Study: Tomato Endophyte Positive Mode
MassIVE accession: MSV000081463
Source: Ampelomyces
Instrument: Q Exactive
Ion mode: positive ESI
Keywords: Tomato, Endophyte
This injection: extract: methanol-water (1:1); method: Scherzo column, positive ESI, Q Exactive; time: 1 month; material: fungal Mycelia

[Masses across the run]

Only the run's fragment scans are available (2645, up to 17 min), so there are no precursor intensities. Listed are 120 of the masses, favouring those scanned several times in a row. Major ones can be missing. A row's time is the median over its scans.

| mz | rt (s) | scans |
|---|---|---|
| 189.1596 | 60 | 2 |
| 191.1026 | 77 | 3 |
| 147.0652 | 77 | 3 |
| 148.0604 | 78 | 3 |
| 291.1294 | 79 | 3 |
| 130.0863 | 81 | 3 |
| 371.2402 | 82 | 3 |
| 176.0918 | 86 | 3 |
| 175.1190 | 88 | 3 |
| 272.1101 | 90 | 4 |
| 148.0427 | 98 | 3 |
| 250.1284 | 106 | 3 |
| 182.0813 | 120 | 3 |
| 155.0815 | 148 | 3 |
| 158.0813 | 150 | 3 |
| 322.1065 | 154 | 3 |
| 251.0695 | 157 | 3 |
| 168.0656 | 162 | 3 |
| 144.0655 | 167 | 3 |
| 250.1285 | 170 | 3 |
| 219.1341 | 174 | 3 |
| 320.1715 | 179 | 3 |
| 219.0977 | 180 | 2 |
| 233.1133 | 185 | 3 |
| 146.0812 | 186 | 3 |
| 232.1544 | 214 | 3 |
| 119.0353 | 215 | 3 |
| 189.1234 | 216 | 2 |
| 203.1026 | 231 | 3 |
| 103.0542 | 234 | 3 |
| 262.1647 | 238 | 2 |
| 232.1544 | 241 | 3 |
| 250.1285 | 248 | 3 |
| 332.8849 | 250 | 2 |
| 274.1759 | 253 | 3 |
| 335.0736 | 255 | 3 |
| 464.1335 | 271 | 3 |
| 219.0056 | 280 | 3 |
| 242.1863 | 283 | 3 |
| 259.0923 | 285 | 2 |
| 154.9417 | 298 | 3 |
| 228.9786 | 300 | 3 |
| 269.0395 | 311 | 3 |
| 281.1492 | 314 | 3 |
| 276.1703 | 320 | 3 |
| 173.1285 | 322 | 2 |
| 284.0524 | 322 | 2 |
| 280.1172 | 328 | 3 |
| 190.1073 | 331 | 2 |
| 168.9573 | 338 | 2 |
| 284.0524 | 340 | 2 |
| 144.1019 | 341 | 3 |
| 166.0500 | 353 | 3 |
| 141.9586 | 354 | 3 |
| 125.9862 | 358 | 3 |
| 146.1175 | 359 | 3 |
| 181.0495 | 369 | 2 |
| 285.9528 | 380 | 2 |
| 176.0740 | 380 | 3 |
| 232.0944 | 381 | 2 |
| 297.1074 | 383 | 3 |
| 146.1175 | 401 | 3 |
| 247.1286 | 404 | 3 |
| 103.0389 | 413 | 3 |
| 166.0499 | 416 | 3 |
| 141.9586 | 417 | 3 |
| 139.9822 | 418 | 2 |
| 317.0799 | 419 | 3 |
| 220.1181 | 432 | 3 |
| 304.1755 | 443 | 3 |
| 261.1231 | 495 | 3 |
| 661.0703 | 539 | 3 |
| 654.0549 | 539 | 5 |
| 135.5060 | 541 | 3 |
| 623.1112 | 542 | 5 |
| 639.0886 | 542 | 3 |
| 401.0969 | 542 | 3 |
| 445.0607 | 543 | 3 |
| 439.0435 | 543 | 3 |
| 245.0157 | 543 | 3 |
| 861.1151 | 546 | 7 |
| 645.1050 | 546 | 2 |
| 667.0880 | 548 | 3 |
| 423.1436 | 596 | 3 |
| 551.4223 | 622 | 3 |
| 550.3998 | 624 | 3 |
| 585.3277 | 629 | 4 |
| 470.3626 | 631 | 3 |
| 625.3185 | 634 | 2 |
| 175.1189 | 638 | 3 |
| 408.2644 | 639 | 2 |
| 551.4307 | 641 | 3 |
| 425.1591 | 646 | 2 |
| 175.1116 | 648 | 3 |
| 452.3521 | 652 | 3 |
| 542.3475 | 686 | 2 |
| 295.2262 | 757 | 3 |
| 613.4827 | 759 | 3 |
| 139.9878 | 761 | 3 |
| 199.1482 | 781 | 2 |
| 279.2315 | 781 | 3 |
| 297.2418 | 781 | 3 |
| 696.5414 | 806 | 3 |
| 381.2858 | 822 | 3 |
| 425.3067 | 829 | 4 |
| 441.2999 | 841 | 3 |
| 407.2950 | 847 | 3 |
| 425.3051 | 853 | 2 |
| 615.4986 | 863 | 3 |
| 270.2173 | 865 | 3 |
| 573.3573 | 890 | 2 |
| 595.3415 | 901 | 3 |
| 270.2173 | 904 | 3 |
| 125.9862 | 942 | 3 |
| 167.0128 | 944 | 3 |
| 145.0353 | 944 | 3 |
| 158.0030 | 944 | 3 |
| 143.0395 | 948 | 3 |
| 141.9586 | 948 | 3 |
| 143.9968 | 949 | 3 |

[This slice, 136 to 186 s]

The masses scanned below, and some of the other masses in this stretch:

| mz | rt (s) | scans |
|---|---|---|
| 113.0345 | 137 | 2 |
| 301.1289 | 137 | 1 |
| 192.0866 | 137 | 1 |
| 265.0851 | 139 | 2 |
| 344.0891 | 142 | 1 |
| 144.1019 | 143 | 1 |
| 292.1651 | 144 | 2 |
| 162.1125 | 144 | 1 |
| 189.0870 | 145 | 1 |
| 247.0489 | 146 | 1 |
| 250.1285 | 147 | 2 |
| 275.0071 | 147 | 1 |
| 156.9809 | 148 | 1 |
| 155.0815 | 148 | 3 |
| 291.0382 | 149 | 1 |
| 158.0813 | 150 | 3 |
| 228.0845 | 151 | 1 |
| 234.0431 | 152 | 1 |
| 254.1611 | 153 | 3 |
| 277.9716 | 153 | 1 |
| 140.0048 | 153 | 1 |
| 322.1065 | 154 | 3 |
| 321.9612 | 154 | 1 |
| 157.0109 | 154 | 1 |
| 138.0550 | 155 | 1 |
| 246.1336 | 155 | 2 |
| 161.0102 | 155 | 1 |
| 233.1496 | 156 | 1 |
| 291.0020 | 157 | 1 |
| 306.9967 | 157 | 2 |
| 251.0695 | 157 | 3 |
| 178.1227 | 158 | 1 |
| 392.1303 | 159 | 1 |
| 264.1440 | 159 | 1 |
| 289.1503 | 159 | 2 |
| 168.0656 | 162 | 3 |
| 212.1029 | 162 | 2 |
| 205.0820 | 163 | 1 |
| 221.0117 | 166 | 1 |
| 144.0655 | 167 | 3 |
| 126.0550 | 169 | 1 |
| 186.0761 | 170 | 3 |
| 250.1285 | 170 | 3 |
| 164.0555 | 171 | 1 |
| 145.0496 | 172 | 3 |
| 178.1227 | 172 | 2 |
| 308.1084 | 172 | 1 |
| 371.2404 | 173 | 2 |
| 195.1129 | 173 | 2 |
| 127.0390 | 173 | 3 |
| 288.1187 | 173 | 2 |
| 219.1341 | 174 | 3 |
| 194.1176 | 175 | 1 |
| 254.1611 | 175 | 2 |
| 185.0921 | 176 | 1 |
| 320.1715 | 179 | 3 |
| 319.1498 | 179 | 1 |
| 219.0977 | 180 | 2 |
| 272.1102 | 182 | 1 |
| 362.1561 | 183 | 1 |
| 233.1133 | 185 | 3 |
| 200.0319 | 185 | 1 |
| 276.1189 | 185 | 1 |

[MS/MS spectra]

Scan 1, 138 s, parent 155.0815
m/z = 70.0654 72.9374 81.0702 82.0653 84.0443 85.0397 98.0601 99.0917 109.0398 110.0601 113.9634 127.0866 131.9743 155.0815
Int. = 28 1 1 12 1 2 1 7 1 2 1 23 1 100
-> Likely Cyclo-prolylglycine, O=C1NCC(=O)N2CCCC12 or a close isomer (C7H10N2O2, [M+H]+). Class: Carboxylic acids and derivatives.
Assigned peaks:
70.0654 C4H8N+ (C3H3NO2 lost)
81.0702 C6H9+ (CH2N2O2 lost)
82.0653 C5H8N+ (C2H3NO2 lost)
84.0443 C4H6NO+ (C3H5NO lost)
85.0397 C3H5N2O+ (C4H6O lost)
99.0917 C5H11N2+ (C2O2 lost)
109.0398 C5H5N2O+ (C2H6O lost)
110.0601 C6H8NO+ (CH3NO lost)
127.0866 C6H11N2O+ (CO lost)
155.0815 C7H11N2O2+ precursor

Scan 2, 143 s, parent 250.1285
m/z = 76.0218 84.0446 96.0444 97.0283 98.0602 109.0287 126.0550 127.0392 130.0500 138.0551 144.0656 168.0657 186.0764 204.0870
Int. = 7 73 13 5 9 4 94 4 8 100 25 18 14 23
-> [M+H]+ of C10H19NO6; a weak lead is CCOC1OC(CO)C(O)C(O)C1NC(C)=O or something close to it.
Assigned peaks:
84.0446 C4H6NO+
96.0444 C5H6NO+
97.0283 C5H5O2+
98.0602 C5H8NO+
109.0287 C6H5O2+
126.0550 C6H8NO2+
127.0392 C6H7O3+
130.0500 C5H8NO3+
138.0551 C7H8NO2+
144.0656 C6H10NO3+
168.0657 C8H10NO3+
186.0764 C8H12NO4+
204.0870 C8H14NO5+ (C2H6O lost)
Structure candidates for C10H19NO6 [M+H]+, most likely first:
0.49 CCOC1OC(CO)C(O)C(O)C1NC(C)=O
0.51 not listed

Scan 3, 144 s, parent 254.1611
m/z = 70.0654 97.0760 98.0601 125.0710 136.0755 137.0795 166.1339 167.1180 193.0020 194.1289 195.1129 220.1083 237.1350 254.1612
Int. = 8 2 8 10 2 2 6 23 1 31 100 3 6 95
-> [M+H]+ of C11H19N5O2; a weak lead is Verpacamide A, NC(N)=NCCCC1NC(=O)C2CCCN2C1=O or something close to it.
Assigned peaks:
70.0654 C4H8N+
98.0601 C5H8NO+
125.0710 C6H9N2O+
166.1339 C9H16N3+ (C2H4N2O2 lost)
167.1180 C9H15N2O+ (C2H5N3O lost)
194.1289 C10H16N3O+ (CH4N2O lost)
195.1129 C10H15N2O2+ (CH5N3 lost)
237.1350 C11H17N4O2+ (NH3 lost)
254.1612 C11H20N5O2+ precursor

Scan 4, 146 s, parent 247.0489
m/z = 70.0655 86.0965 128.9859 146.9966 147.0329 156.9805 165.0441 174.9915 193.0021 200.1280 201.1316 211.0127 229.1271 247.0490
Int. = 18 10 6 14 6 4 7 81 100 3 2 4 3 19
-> Reads as metal adduct ion.

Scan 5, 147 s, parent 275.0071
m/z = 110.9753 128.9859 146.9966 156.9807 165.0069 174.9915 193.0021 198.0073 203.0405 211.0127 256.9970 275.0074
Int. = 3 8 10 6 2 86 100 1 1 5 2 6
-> Reads as metal adduct ion.

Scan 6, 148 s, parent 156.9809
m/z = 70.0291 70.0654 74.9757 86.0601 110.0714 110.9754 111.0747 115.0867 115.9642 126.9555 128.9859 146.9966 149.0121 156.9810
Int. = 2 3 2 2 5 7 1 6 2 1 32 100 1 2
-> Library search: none. No confident formula. Neutral losses: CO to 128.9859.

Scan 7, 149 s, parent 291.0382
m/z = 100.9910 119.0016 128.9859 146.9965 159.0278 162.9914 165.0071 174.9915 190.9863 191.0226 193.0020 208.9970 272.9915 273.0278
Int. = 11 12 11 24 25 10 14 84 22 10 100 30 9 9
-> Reads as metal adduct ion.

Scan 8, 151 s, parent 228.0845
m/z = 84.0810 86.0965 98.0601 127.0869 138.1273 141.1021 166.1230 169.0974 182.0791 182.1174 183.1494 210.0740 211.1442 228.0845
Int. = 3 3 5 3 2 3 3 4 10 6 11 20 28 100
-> Ion formula probably C8H15NNaO5+. This scan alone may not settle the call.

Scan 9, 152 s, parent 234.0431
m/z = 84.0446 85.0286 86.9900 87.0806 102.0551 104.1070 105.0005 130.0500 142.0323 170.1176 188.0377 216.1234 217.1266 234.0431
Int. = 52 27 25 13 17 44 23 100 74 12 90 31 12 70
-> Likely formula C8H11NO5S ([M+H]+, ion C8H12NO5S+).
Assigned peaks:
84.0446 C4H6NO+
85.0286 C4H5O2+
86.9900 C3H3OS+
87.0806 C5H11O+
102.0551 C4H8NO2+
105.0005 C3H5O2S+
130.0500 C5H8NO3+
142.0323 C6H8NOS+ (C2H4O4 lost)
188.0377 C7H10NO3S+ (CH2O2 lost)
234.0431 C8H12NO5S+ precursor

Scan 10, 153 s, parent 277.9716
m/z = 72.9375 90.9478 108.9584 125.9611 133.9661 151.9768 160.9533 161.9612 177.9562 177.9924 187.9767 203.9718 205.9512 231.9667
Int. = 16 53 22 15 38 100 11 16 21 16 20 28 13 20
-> Reads as inorganic or metal-containing ion.

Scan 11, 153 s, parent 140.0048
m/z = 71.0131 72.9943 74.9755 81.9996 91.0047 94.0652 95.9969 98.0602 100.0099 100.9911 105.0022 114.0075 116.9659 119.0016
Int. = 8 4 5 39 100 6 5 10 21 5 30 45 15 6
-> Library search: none. No confident formula.

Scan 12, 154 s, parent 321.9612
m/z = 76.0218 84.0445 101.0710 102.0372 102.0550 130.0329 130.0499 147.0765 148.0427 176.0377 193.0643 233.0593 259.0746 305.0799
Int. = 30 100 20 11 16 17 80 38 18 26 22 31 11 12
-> Reads as inorganic or metal-containing ion. This scan alone may not settle the call.

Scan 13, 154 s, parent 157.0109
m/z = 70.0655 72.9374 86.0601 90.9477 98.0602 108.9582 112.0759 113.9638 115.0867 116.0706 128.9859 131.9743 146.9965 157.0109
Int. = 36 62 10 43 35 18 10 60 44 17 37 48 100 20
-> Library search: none. No confident formula.

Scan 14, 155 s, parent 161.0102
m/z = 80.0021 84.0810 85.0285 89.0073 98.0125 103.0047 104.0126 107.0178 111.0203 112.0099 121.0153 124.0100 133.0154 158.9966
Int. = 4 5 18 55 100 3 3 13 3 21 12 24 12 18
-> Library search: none. No confident formula. Neutral losses: CO to 133.0154. Fragments with one fitting formula: 85.0285 C4H5O2+.

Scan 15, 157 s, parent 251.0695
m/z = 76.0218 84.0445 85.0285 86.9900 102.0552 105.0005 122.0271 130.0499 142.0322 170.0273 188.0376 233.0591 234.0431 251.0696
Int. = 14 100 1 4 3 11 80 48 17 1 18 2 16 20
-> C8H14N2O5S, seen as [M+H]+. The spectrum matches gamma-Glutamylcysteine, NC(CCC(=O)NC(CS)C(=O)O)C(=O)O (MSI level 2).
Assigned peaks:
76.0218 C2H6NS+
84.0445 C4H6NO+
86.9900 C3H3OS+
102.0552 C4H8NO2+
105.0005 C3H5O2S+
122.0271 C3H8NO2S+
130.0499 C5H8NO3+
142.0322 C6H8NOS+
188.0376 C7H10NO3S+ (CH5NO2 lost)
234.0431 C8H12NO5S+ (NH3 lost)
251.0696 C8H15N2O5S+ precursor

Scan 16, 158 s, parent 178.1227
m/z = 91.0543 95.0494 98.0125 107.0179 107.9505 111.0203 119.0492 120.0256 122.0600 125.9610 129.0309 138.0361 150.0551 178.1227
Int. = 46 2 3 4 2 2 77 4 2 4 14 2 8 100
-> Composition C11H16NO+; not identified further.
Assigned peaks:
91.0543 C7H7+ (C4H9NO lost)
119.0492 C8H7O+ (C3H9N lost)
178.1227 C11H16NO+ precursor
Structure candidates for C11H16NO [M]+, most likely first:
0.12 [(E)-2-(4-hydroxyphenyl)ethenyl]-trimethylazanium, C[N+](C)(C)C=Cc1ccc(O)cc1
0.10 trimethyl(phenacyl)azanium, C[N+](C)(C)CC(=O)c1ccccc1
0.06 trimethyl-(4-methylbenzoyl)azanium, Cc1ccc(C(=O)[N+](C)(C)C)cc1
0.05 (2-formylphenyl)methyl-trimethylazanium, C[N+](C)(C)Cc1ccccc1C=O
0.67 not listed

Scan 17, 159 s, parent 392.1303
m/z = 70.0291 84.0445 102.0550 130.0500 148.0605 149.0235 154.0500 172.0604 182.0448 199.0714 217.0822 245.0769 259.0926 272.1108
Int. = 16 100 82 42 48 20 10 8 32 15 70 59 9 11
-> [M+H]+ of C14H21N3O10; a weak lead is Asp-Glu-Glu, NC(CC(=O)O)C(=O)NC(CCC(=O)O)C(=O)NC(CCC(=O)O)C(=O)O or something close to it.
Assigned peaks:
70.0291 C3H4NO+
84.0445 C4H6NO+
102.0550 C4H8NO2+
130.0500 C5H8NO3+
148.0605 C5H10NO4+
149.0235 C8H5O3+
154.0500 C7H8NO3+
172.0604 C7H10NO4+
182.0448 C8H8NO4+
199.0714 C8H11N2O4+
217.0822 C8H13N2O5+
245.0769 C9H13N2O6+
259.0926 C10H15N2O6+
Structure candidates for C14H21N3O10 [M+H]+, most likely first:
0.29 Asp-Glu-Glu, NC(CC(=O)O)C(=O)NC(CCC(=O)O)C(=O)NC(CCC(=O)O)C(=O)O
0.71 not listed

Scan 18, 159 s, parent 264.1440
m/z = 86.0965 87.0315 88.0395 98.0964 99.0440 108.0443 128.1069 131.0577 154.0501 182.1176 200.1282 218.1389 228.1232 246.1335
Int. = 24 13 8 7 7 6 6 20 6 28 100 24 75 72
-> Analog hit: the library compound | CC(C)CC(NC(C=O)C(O)C(O)C(O)CO)C(=O)O | [M+H]+ | delta -30.0106 | -CH2O. (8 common, 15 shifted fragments) Formula C11H21NO6, [M+H]+. The scaffold is a hypothesis.
Assigned peaks:
86.0965 C5H12N+
88.0395 C3H6NO2+
98.0964 C6H12N+
99.0440 C5H7O2+
128.1069 C7H14NO+
182.1176 C10H16NO2+
200.1282 C10H18NO3+ (CH2O2 + H2O lost)
218.1389 C10H20NO4+ (CH2O2 lost)
228.1232 C11H18NO4+ (2 H2O lost)
246.1335 C11H20NO5+ (H2O lost)

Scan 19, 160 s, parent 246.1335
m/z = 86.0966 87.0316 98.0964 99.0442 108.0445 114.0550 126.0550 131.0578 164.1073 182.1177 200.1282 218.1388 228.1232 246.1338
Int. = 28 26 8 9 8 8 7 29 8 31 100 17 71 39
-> Elutes with scan 18, and together they fit one molecule, C11H21NO6, as [M+H]+ there and [M+H-H2O]+ here. The ion is then C11H20NO5+.
Assigned peaks:
86.0966 C5H12N+
98.0964 C6H12N+
99.0442 C5H7O2+
108.0445 C6H6NO+
114.0550 C5H8NO2+
126.0550 C6H8NO2+
164.1073 C10H14NO+
182.1177 C10H16NO2+ (CH2O2 + H2O lost)
200.1282 C10H18NO3+ (CH2O2 lost)
218.1388 C10H20NO4+ (CO lost)
228.1232 C11H18NO4+ (H2O lost)
246.1338 C11H20NO5+ precursor

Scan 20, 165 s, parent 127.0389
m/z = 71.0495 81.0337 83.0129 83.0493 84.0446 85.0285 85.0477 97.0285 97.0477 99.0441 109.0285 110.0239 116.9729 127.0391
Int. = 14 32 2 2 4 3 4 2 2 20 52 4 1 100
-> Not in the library, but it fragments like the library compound (Cc1cc(O)c(C)o1) offset by +13.9793 = +O -H2. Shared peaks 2, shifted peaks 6. So [M+H]+ of C6H6O3. The scaffold is a hypothesis.
Assigned peaks:
71.0495 C4H7O+ (C2O2 lost)
81.0337 C5H5O+ (CH2O2 lost)
83.0129 C4H3O2+ (C2H4O lost)
85.0285 C4H5O2+ (C2H2O lost)
99.0441 C5H7O2+ (CO lost)
109.0285 C6H5O2+ (H2O lost)
127.0391 C6H7O3+ precursor

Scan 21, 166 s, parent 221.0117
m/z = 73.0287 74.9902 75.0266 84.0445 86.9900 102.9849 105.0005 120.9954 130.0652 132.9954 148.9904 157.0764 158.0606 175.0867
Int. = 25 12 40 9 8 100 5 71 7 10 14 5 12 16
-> Ion formula probably C7H9O6S+.
Assigned peaks:
73.0287 C3H5O2+
74.9902 C2H3OS+
75.0266 C3H7S+
86.9900 C3H3OS+
102.9849 C3H3O2S+
105.0005 C3H5O2S+
120.9954 C3H5O3S+
132.9954 C4H5O3S+ (C3H4O3 lost)
148.9904 C4H5O4S+ (C3H4O2 lost)
Structure candidates for C7H8O6S [M+H]+, most likely first:
0.18 4-(2-carboxy-2-oxoethyl)sulfanyl-4-oxobutanoic acid, O=C(O)CCC(=O)SCC(=O)C(=O)O
0.82 not listed

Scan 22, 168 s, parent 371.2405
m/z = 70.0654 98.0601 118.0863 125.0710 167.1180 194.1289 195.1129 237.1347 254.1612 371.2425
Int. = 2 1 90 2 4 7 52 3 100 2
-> Ion formula probably C16H31N6O4+. Another ion of the same compound would help confirm this.
Assigned peaks:
118.0863 C5H12NO2+
194.1289 C10H16N3O+
195.1129 C10H15N2O2+
254.1612 C11H20N5O2+
371.2425 C16H31N6O4+ precursor

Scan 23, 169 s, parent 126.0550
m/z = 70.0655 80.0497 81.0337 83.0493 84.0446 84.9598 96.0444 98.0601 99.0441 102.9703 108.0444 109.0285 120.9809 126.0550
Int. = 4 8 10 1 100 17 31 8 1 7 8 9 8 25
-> Composition C6H8NO2+; not identified further. Possibly formed in the source.
Assigned peaks:
80.0497 C5H6N+ (CH2O2 lost)
81.0337 C5H5O+ (CH3NO lost)
84.0446 C4H6NO+ (C2H2O lost)
96.0444 C5H6NO+ (CH2O lost)
98.0601 C5H8NO+ (CO lost)
108.0444 C6H6NO+ (H2O lost)
109.0285 C6H5O2+ (NH3 lost)
126.0550 C6H8NO2+ precursor

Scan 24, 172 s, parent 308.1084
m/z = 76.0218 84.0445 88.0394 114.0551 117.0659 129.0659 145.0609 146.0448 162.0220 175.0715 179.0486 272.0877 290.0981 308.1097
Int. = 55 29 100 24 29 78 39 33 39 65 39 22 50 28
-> [M+H]+ of C10H17N3O8; best candidate, uncertain: Aspergillomarasmine A, NC(CNC(CNC(CC(=O)O)C(=O)O)C(=O)O)C(=O)O.
Assigned peaks:
84.0445 C4H6NO+
88.0394 C3H6NO2+
114.0551 C5H8NO2+
117.0659 C4H9N2O2+
129.0659 C5H9N2O2+
145.0609 C5H9N2O3+
146.0448 C5H8NO4+
175.0715 C6H11N2O4+
272.0877 C10H14N3O6+ (2 H2O lost)
290.0981 C10H16N3O7+ (H2O lost)
308.1097 C10H18N3O8+ precursor
Structure candidates for C10H17N3O8 [M+H]+, most likely first:
0.58 Aspergillomarasmine A, NC(CNC(CNC(CC(=O)O)C(=O)O)C(=O)O)C(=O)O
0.42 not listed

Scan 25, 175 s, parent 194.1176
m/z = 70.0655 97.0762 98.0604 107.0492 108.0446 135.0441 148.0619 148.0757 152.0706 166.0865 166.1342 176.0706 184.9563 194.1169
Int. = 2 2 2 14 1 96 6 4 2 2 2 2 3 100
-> Composition C11H16NO2+; not identified further.
Assigned peaks:
107.0492 C7H7O+ (C4H9NO lost)
135.0441 C8H7O2+ (C3H9N lost)
148.0757 C9H10NO+ (C2H6O lost)
194.1169 C11H16NO2+ precursor

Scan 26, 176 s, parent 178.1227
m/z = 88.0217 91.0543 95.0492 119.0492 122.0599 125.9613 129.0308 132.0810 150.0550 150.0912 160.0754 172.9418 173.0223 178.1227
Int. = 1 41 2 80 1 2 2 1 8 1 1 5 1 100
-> Composition C11H16NO+; not identified further.
Assigned peaks:
91.0543 C7H7+ (C4H9NO lost)
119.0492 C8H7O+ (C3H9N lost)
178.1227 C11H16NO+ precursor
Structure candidates for C11H16NO [M]+, most likely first:
0.12 [(E)-2-(4-hydroxyphenyl)ethenyl]-trimethylazanium, C[N+](C)(C)C=Cc1ccc(O)cc1
0.10 trimethyl(phenacyl)azanium, C[N+](C)(C)CC(=O)c1ccccc1
0.06 trimethyl-(4-methylbenzoyl)azanium, Cc1ccc(C(=O)[N+](C)(C)C)cc1
0.05 (2-formylphenyl)methyl-trimethylazanium, C[N+](C)(C)Cc1ccccc1C=O
0.67 not listed

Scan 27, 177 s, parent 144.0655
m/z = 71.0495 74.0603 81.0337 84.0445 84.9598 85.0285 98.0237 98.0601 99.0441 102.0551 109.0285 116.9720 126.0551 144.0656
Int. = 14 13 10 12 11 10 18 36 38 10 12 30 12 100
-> Composition C6H10NO3+; not identified further. Possibly formed in the source.
Assigned peaks:
71.0495 C4H7O+ (C2H3NO2 lost)
74.0603 C3H8NO+ (C3H2O2 lost)
81.0337 C5H5O+ (CH5NO2 lost)
84.0445 C4H6NO+ (C2H4O2 lost)
85.0285 C4H5O2+ (C2H5NO lost)
98.0237 C4H4NO2+ (C2H6O lost)
98.0601 C5H8NO+ (CH2O2 lost)
99.0441 C5H7O2+ (CH3NO lost)
102.0551 C4H8NO2+ (C2H2O lost)
109.0285 C6H5O2+ (H2O + NH3 lost)
126.0551 C6H8NO2+ (H2O lost)
144.0656 C6H10NO3+ precursor

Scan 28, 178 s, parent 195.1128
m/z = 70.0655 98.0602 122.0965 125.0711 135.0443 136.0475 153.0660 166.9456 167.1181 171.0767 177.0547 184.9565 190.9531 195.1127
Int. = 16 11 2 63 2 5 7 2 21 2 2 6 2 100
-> Likely formula C10H14N2O2 ([M+H]+, ion C10H15N2O2+).
Assigned peaks:
70.0655 C4H8N+
98.0602 C5H8NO+ (C5H7NO lost)
125.0711 C6H9N2O+ (C4H6O lost)
153.0660 C7H9N2O2+ (C3H6 lost)
167.1181 C9H15N2O+ (CO lost)
195.1127 C10H15N2O2+ precursor
Structure candidates for C10H14N2O2 [M+H]+, most likely first:
0.28 O=C1C2CCCN2C(=O)C2CCCN12
0.18 C=CCC1NC(=O)C2CCCN2C1=O
0.54 not listed

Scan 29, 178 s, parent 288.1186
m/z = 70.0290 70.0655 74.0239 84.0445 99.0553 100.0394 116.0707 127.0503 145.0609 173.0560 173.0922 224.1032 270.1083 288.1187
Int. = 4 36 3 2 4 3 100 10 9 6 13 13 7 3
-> Likely formula C11H17N3O6 ([M+H]+, ion C11H18N3O6+).
Assigned peaks:
70.0290 C3H4NO+
70.0655 C4H8N+
99.0553 C4H7N2O+
116.0707 C5H10NO2+
127.0503 C5H7N2O2+
145.0609 C5H9N2O3+
173.0560 C6H9N2O4+
173.0922 C7H13N2O3+
224.1032 C10H14N3O3+ (CH2O2 + H2O lost)
270.1083 C11H16N3O5+ (H2O lost)
288.1187 C11H18N3O6+ precursor
Structure candidates for C11H17N3O6 [M+H]+, most likely first:
0.27 Asp-Gly-Pro, NC(CC(=O)O)C(=O)NCC(=O)N1CCCC1C(=O)O
0.09 NC(CC(=O)NCC(=O)N1CCCC1C(=O)O)C(=O)O (in silico)
0.64 not listed

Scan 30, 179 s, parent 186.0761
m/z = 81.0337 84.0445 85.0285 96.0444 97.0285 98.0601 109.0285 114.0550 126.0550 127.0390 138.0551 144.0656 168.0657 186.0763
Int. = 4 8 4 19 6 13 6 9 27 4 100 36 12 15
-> Composition C8H12NO4+; not identified further.
Assigned peaks:
81.0337 C5H5O+
84.0445 C4H6NO+
85.0285 C4H5O2+
96.0444 C5H6NO+ (C3H6O3 lost)
97.0285 C5H5O2+ (C3H7NO2 lost)
98.0601 C5H8NO+ (C3H4O3 lost)
109.0285 C6H5O2+ (C2H7NO2 lost)
114.0550 C5H8NO2+ (C3H4O2 lost)
126.0550 C6H8NO2+ (C2H4O2 lost)
138.0551 C7H8NO2+ (CH4O2 lost)
144.0656 C6H10NO3+ (C2H2O lost)
168.0657 C8H10NO3+ (H2O lost)
186.0763 C8H12NO4+ precursor

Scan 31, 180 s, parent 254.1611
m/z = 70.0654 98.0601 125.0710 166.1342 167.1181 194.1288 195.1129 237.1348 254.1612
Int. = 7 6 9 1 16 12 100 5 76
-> Composition C11H20N5O2+; not identified further. Class: Carboxylic acids and derivatives.
Assigned peaks:
70.0654 C4H8N+
98.0601 C5H8NO+
125.0710 C6H9N2O+
167.1181 C9H15N2O+ (C2H5N3O lost)
194.1288 C10H16N3O+ (CH4N2O lost)
195.1129 C10H15N2O2+ (CH5N3 lost)
237.1348 C11H17N4O2+ (NH3 lost)
254.1612 C11H20N5O2+ precursor

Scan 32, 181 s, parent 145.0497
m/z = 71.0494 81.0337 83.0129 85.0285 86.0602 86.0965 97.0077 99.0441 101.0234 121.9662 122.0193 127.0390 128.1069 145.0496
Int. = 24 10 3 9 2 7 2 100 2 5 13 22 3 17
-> Composition C6H9O4+; not identified further.
Assigned peaks:
71.0494 C4H7O+ (C2H2O3 lost)
81.0337 C5H5O+ (CH2O2 + H2O lost)
85.0285 C4H5O2+ (C2H4O2 lost)
99.0441 C5H7O2+ (CH2O2 lost)
127.0390 C6H7O3+ (H2O lost)
145.0496 C6H9O4+ precursor

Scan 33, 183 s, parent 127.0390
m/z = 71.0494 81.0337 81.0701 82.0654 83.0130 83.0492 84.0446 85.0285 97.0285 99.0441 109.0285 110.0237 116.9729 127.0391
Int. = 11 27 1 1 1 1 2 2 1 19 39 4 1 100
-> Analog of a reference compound (Cc1cc(O)c(C)o1); mass difference +13.9793, +O -H2. (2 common, 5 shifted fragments) Formula C6H6O3, [M+H]+. Suggests CH2 oxidized to a carbonyl. Treat the relationship as a lead only.
Assigned peaks:
71.0494 C4H7O+ (C2O2 lost)
81.0337 C5H5O+ (CH2O2 lost)
83.0130 C4H3O2+ (C2H4O lost)
85.0285 C4H5O2+ (C2H2O lost)
99.0441 C5H7O2+ (CO lost)
109.0285 C6H5O2+ (H2O lost)
127.0391 C6H7O3+ precursor

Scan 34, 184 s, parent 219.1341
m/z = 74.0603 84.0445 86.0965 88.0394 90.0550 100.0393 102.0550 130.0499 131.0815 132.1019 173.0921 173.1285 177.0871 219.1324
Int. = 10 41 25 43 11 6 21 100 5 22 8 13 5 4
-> Likely formula C9H18N2O4 ([M+H]+, ion C9H19N2O4+).
Assigned peaks:
74.0603 C3H8NO+
84.0445 C4H6NO+
86.0965 C5H12N+
88.0394 C3H6NO2+
90.0550 C3H8NO2+
100.0393 C4H6NO2+
102.0550 C4H8NO2+
130.0499 C5H8NO3+ (C4H11NO lost)
131.0815 C5H11N2O2+ (C4H8O2 lost)
132.1019 C6H14NO2+ (C3H5NO2 lost)
173.0921 C7H13N2O3+ (C2H6O lost)
173.1285 C8H17N2O2+ (CH2O2 lost)
177.0871 C6H13N2O4+ (C3H6 lost)
219.1324 C9H19N2O4+ precursor

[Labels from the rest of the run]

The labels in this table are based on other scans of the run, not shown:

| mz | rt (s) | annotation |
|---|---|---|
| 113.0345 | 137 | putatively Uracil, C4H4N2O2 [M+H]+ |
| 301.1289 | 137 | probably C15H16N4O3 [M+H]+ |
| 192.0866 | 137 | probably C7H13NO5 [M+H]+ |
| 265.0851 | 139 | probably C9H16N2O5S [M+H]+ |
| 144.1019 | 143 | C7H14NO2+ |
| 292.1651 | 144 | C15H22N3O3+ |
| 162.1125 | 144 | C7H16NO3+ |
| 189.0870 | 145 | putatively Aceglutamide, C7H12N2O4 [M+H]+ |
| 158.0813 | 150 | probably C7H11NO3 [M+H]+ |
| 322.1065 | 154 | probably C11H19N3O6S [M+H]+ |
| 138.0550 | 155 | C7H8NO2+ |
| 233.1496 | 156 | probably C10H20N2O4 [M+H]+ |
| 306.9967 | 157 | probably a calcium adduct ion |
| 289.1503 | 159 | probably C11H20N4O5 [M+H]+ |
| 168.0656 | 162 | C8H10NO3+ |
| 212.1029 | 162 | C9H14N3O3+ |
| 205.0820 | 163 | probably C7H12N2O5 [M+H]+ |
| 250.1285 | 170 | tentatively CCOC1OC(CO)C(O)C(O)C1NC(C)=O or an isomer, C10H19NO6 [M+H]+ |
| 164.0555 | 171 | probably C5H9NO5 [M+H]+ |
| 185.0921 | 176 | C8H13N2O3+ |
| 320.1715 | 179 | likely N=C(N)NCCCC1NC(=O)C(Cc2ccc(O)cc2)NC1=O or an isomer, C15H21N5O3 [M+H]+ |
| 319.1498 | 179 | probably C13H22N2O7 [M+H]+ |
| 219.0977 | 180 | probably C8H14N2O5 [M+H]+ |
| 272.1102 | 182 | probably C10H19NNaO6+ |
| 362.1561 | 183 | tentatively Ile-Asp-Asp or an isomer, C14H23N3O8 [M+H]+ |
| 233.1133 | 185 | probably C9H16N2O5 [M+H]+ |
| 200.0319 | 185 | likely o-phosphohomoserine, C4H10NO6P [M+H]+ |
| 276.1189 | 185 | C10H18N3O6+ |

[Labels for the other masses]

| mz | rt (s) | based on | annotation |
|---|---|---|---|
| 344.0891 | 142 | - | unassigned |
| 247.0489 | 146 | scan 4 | probably a metal adduct ion |
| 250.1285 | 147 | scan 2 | tentatively CCOC1OC(CO)C(O)C(O)C1NC(C)=O or an isomer, C10H19NO6 [M+H]+ |
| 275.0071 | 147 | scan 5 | probably a metal adduct ion |
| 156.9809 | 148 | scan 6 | unassigned |
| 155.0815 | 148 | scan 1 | likely Cyclo-prolylglycine or an isomer, C7H10N2O2 [M+H]+ |
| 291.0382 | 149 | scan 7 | probably a metal adduct ion |
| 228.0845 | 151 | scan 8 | tentatively C8H15NNaO5+ |
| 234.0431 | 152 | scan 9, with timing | probably [M+H-NH3]+ of the molecule that gives 251.0695 (putatively gamma-Glutamylcysteine) |
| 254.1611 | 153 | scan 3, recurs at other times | tentatively Verpacamide A or an isomer, C11H19N5O2 [M+H]+ (perhaps background, or a peak's tail) |
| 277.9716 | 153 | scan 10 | probably an inorganic or metal-containing ion |
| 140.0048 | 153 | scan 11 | unassigned |
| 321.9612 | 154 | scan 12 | probably an inorganic or metal-containing ion |
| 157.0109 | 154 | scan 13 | unassigned |
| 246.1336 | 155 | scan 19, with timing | probably [M+H-H2O]+ of the molecule that gives 264.1440 (C11H21NO6) |
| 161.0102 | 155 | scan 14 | unassigned |
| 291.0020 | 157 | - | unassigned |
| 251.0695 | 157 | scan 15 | putatively gamma-Glutamylcysteine, C8H14N2O5S [M+H]+ |
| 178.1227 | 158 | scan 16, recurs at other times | C11H16NO+ (perhaps background, or a peak's tail) |
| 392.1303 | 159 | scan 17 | tentatively Asp-Glu-Glu or an isomer, C14H21N3O10 [M+H]+ |
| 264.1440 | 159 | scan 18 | probably C11H21NO6 [M+H]+ |
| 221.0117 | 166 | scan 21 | tentatively C7H9O6S+ |
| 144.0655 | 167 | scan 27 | C6H10NO3+ |
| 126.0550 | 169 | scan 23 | C6H8NO2+ |
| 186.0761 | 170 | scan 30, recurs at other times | C8H12NO4+ (perhaps background, or a peak's tail) |
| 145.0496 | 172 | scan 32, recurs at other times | C6H9O4+ (perhaps background, or a peak's tail) |
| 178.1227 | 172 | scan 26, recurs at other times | C11H16NO+ (perhaps background, or a peak's tail) |
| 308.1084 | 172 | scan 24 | tentatively Aspergillomarasmine A, C10H17N3O8 [M+H]+ |
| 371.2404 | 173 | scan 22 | tentatively C16H31N6O4+ |
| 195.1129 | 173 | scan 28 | probably C10H14N2O2 [M+H]+ |
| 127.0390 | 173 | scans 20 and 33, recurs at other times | probably C6H6O3 [M+H]+ (perhaps background, or a peak's tail) |
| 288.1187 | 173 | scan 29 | probably C11H17N3O6 [M+H]+ |
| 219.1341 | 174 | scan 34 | probably C9H18N2O4 [M+H]+ |
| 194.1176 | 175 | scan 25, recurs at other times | C11H16NO2+ (perhaps background, or a peak's tail) |
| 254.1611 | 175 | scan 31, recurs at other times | C11H20N5O2+ (perhaps background, or a peak's tail) |

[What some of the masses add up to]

- At 157 s, 2 masses probably come from one molecule, putatively gamma-Glutamylcysteine (C8H14N2O5S): 251.0695 [M+H]+ and 234.0431 [M+H-NH3]+.
- At 159 s, 2 masses probably come from one molecule, C11H21NO6: 264.1440 [M+H]+ and 246.1336 [M+H-H2O]+.